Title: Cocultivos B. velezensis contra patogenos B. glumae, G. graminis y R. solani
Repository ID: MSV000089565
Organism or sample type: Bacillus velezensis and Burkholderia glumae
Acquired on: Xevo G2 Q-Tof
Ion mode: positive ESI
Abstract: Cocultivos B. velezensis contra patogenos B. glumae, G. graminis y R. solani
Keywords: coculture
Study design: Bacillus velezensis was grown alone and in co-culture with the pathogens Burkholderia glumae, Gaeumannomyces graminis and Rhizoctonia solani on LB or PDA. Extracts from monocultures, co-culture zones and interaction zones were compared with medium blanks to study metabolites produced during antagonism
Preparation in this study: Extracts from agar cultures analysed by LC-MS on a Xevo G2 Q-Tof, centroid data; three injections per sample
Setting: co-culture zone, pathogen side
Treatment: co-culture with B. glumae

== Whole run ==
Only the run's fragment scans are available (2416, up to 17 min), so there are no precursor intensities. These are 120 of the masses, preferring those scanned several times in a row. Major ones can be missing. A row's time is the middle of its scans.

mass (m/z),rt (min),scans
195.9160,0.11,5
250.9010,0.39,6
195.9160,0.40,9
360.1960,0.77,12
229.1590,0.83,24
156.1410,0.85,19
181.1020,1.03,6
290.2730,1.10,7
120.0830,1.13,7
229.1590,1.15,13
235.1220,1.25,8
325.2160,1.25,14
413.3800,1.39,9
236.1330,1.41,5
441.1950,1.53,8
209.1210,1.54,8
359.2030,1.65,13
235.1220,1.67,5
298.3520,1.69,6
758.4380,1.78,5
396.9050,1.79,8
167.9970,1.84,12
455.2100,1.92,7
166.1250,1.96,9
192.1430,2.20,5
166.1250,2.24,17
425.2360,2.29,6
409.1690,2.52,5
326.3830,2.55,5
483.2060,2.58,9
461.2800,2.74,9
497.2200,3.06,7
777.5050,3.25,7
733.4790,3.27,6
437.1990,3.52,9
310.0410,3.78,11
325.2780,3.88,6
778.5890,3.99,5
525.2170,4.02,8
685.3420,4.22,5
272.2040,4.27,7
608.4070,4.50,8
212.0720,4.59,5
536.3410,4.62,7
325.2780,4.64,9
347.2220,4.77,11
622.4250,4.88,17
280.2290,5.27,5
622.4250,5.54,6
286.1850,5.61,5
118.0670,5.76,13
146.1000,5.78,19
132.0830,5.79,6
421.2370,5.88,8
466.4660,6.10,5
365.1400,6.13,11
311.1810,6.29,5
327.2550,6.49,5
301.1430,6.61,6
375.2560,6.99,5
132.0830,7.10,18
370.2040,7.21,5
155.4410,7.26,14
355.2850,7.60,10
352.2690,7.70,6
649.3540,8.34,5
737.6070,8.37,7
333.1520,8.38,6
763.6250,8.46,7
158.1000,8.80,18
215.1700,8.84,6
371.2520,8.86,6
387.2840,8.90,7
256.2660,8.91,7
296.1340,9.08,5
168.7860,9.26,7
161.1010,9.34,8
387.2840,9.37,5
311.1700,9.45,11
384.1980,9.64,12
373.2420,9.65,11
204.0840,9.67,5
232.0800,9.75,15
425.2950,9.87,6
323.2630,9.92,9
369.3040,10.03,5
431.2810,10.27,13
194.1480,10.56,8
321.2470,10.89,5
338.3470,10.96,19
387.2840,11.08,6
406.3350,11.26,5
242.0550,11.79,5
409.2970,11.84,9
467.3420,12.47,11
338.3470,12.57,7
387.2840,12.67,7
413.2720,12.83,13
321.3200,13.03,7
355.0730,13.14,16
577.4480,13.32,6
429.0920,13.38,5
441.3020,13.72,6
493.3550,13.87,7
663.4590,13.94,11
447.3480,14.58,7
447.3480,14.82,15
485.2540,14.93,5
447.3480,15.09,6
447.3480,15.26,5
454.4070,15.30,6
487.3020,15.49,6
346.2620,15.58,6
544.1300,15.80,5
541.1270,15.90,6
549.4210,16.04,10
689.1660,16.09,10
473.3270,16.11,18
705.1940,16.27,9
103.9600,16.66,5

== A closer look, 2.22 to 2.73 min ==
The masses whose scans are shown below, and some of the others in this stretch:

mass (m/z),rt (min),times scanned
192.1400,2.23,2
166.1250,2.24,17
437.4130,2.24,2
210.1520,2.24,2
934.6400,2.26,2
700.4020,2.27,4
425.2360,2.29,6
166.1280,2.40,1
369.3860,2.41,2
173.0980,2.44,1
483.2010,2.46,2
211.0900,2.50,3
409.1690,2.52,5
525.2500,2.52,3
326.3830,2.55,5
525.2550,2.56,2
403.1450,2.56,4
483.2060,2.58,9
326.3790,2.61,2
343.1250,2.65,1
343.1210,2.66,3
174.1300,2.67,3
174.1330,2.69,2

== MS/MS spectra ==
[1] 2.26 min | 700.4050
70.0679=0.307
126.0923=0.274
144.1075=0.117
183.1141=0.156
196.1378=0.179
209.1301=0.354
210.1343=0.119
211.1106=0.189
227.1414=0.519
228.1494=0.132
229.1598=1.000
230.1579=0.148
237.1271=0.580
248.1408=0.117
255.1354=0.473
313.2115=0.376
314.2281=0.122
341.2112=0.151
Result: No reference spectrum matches. No formula scored well. Low-mass fragments fit 126.0923 C7H12NO+.

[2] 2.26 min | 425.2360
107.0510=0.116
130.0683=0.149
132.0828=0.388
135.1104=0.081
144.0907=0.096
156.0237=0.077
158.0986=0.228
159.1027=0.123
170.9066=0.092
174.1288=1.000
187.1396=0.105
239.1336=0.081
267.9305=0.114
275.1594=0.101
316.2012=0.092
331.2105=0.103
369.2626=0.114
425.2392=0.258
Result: Tentative composition C26H33O5+. A better scan would help confirm this. Some main peaks are unassigned, so the spectrum may be mixed.

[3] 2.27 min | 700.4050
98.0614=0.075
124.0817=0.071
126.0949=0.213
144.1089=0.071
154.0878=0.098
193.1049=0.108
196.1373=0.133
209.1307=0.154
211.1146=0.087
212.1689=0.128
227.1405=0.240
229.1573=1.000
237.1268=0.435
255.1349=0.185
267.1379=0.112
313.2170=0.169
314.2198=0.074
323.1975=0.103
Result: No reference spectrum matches. No formula scored well. Low-mass fragments fit 154.0878 C8H12NO2+, 98.0614 C5H8NO+.

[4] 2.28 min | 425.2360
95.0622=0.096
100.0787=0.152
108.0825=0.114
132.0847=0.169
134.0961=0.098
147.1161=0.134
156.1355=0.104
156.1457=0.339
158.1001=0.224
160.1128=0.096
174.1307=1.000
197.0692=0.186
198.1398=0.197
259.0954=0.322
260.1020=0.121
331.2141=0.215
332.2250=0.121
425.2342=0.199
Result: Tentative composition C26H33O5+. A better scan would help confirm this. Some main peaks are unassigned, so the spectrum may be mixed.

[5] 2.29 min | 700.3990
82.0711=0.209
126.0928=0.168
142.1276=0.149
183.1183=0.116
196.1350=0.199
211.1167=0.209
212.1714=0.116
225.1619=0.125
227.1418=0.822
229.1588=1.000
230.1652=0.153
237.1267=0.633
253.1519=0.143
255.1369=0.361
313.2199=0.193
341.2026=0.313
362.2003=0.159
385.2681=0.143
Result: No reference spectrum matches. No formula scored well. Low-mass fragments fit 126.0928 C7H12NO+.

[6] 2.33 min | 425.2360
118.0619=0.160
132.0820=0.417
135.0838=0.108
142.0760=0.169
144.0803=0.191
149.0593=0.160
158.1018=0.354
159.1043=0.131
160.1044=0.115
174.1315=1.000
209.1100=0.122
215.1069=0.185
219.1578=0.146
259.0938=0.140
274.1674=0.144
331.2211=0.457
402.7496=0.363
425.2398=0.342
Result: Tentative composition C26H33O5+. A better scan would help confirm this. Some main peaks are unassigned, so the spectrum may be mixed.

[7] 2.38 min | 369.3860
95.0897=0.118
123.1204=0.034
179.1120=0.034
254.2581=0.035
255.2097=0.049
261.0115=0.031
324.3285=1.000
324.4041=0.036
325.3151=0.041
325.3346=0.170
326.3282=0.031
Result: [M+H]+ of C23H48N2O; probably Stearamidopropyl dimethylamine, CCCCCCCCCCCCCCCCCC(=O)NCCCN(C)C or a near isomer. A better scan would help confirm this.
Peak formulas, by exact mass: 324.3285 = C21H42NO+

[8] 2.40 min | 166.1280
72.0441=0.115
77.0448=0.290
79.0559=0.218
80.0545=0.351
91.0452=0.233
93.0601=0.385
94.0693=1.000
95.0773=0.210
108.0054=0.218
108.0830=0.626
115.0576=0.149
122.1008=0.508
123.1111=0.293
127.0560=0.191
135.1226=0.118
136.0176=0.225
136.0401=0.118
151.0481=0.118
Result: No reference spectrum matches. No formula scored well.

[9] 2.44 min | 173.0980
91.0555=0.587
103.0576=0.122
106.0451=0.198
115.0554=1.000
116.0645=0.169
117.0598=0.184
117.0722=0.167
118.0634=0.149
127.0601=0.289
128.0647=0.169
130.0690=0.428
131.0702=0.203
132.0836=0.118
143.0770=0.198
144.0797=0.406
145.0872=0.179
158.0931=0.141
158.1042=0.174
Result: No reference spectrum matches. No formula scored well. Low-mass fragments fit 115.0554 C9H7+, 91.0555 C7H7+.

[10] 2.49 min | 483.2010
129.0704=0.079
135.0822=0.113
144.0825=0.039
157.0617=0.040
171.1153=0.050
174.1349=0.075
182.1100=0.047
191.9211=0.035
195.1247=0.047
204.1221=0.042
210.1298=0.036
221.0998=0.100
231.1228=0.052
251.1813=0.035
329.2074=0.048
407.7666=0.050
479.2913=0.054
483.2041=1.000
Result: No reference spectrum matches. No formula scored well. Low-mass fragments fit 157.0617 C6H9N2O3+, 144.0825 C10H10N+, 129.0704 C10H9+.

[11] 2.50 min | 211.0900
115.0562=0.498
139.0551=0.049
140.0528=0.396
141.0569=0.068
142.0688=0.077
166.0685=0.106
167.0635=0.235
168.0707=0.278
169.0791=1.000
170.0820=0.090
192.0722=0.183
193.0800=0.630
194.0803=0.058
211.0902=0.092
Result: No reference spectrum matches. No formula scored well. Losses from the precursor: H2O to 193.0800, C2H2O to 169.0791, CH3NO to 166.0685.

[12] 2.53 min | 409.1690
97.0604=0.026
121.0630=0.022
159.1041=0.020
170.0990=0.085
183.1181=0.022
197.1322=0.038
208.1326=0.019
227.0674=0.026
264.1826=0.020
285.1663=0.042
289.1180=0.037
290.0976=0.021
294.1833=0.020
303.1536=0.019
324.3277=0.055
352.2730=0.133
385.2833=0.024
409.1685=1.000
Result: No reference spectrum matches. No formula scored well.

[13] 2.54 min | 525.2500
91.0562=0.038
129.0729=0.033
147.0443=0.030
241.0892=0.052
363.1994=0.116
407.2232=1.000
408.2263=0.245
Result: Tentative composition C28H38NaO8+.
Candidates for C28H38O8 [M+Na]+, with the chance of each: 7-O-succinyl macrolactin A, CC1CCCC=CC=CC(O)CC(O)CC=CC=CC(OC(=O)CCC(=O)O)CC=CC=CC(=O)O1, p=0.12; other, p=0.88
Peak formulas, by exact mass: 363.1994 = C24H27O3+

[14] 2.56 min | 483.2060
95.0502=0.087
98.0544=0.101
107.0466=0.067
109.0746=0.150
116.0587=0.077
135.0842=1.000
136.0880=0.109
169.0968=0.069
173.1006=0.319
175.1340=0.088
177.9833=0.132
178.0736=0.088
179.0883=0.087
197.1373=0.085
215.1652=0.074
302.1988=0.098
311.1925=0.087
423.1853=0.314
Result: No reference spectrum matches. No formula scored well. Losses from the precursor: C2H4O2 to 423.1853. Low-mass fragments fit 95.0502 C6H7O+.

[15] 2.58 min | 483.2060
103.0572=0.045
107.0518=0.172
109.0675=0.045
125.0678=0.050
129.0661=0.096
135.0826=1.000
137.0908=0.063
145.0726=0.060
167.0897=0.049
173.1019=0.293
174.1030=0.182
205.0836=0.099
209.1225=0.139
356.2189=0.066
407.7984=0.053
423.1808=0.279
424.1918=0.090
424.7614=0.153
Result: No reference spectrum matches. No formula scored well. Low-mass fragments fit 174.1030 C10H12N3+, 129.0661 C5H9N2O2+.

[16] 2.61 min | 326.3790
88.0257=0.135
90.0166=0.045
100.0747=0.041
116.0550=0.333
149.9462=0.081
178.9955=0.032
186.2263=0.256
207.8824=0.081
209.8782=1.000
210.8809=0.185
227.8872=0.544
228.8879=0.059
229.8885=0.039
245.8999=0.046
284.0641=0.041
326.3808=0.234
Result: Tentative composition C22H48N+. The call may need more than this one scan. Some main peaks are unassigned, so the spectrum may be mixed.

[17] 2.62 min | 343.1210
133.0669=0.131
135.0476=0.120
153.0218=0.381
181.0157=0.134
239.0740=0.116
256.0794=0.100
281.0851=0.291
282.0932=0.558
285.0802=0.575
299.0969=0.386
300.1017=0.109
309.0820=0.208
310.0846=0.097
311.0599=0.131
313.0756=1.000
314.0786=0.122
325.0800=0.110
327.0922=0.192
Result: Composition C19H19O6+; not identified further. A better scan would help confirm this. Some main peaks are unassigned, so the spectrum may be mixed.

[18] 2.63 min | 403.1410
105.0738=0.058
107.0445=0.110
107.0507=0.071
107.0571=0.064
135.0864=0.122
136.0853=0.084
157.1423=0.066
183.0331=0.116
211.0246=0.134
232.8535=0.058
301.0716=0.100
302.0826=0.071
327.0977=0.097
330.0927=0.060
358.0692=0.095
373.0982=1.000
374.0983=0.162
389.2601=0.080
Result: Composition C21H23O8+; not identified further. Some main peaks are unassigned, so the spectrum may be mixed.

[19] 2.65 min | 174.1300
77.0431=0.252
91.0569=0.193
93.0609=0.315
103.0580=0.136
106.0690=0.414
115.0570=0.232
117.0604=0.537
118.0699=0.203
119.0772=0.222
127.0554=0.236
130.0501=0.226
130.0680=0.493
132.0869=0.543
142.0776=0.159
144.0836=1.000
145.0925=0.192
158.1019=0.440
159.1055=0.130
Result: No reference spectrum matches. No formula scored well. Losses from the precursor: C3H9N to 115.0570.

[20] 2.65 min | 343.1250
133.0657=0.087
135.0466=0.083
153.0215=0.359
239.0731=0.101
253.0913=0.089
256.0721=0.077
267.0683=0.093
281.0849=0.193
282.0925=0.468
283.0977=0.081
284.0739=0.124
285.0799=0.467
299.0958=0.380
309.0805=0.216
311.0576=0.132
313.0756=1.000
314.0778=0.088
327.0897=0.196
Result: Reads as metal adduct ion.

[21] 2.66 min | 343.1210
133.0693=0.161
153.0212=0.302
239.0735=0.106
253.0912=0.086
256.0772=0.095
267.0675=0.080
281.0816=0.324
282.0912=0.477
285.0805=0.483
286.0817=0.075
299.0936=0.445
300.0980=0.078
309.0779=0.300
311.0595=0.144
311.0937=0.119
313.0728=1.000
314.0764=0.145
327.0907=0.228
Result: [M+H]+, C19H18O6, COc1ccc(-c2cc(=O)c3c(OC)c(OC)c(OC)cc3o2)cc1, Scutellarein tetramethyl ether [level 2]. Belongs to Phenylpropanoids and polyketides / Flavonoids.
Peak formulas, by exact mass: 313.0728 = C17H13O6+; 311.0937 = C18H15O5+; 309.0779 = C18H13O5+; 299.0936 = C17H15O5+; 282.0912 = C17H14O4+•; 281.0816 = C17H13O4+; 267.0675 = C16H11O4+

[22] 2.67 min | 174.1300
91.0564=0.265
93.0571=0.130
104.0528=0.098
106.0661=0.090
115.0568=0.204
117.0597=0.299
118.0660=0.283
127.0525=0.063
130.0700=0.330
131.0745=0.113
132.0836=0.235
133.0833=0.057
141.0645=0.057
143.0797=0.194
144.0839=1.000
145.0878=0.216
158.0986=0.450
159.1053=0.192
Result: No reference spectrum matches. No formula scored well. Losses from the precursor: C3H6 to 132.0836, C4H8 to 118.0660, C3H9N to 115.0568. Low-mass fragments fit 118.0660 C8H8N+, 106.0661 C7H8N+.

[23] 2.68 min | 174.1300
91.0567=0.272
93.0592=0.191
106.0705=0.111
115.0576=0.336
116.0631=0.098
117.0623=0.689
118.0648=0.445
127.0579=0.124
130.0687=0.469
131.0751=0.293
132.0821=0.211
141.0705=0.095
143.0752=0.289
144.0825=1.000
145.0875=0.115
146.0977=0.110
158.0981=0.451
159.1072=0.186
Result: Tentative composition C12H16N+. A better scan would help confirm this. Some main peaks are unassigned, so the spectrum may be mixed.

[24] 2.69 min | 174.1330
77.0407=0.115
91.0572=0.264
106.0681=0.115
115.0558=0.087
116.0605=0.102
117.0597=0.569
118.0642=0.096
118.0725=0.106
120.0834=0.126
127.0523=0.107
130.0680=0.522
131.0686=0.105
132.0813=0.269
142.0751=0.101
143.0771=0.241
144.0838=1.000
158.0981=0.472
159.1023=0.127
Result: Tentative composition C9H20NS+. The call may need more than this one scan.

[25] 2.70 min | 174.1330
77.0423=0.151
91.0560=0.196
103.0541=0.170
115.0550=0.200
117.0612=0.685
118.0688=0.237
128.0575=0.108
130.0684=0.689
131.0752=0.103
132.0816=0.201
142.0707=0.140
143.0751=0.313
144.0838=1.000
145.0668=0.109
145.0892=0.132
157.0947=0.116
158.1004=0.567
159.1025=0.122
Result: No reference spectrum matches. No formula scored well. Losses from the precursor: C4H8 to 118.0688.

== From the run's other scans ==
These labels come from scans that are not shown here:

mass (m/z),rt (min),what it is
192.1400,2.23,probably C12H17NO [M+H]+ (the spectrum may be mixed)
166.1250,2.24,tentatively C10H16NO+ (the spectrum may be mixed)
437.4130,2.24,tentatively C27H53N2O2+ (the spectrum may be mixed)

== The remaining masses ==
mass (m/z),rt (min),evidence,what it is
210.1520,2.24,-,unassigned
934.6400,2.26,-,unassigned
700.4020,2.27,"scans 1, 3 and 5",unassigned
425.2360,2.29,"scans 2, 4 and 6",tentatively C26H33O5+ (the spectrum may be mixed)
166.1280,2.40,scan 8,unassigned
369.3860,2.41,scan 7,"likely Stearamidopropyl dimethylamine or an isomer, C23H48N2O [M+H]+, usually a lab contaminant"
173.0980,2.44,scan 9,unassigned
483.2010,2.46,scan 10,unassigned
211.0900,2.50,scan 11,unassigned
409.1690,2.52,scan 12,unassigned
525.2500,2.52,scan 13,tentatively C28H38NaO8+
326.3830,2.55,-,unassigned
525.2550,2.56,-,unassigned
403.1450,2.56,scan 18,probably C21H23O8+ (the spectrum may be mixed)
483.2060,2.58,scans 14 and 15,unassigned
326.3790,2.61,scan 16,tentatively C22H48N+ (the spectrum may be mixed)
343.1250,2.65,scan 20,probably a metal adduct ion
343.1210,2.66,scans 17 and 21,"putatively Scutellarein tetramethyl ether, C19H18O6 [M+H]+"
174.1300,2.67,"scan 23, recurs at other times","tentatively C12H16N+ (the spectrum may be mixed) (perhaps background, or a peak's tail)"
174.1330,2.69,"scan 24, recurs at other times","tentatively C9H20NS+ (perhaps background, or a peak's tail)"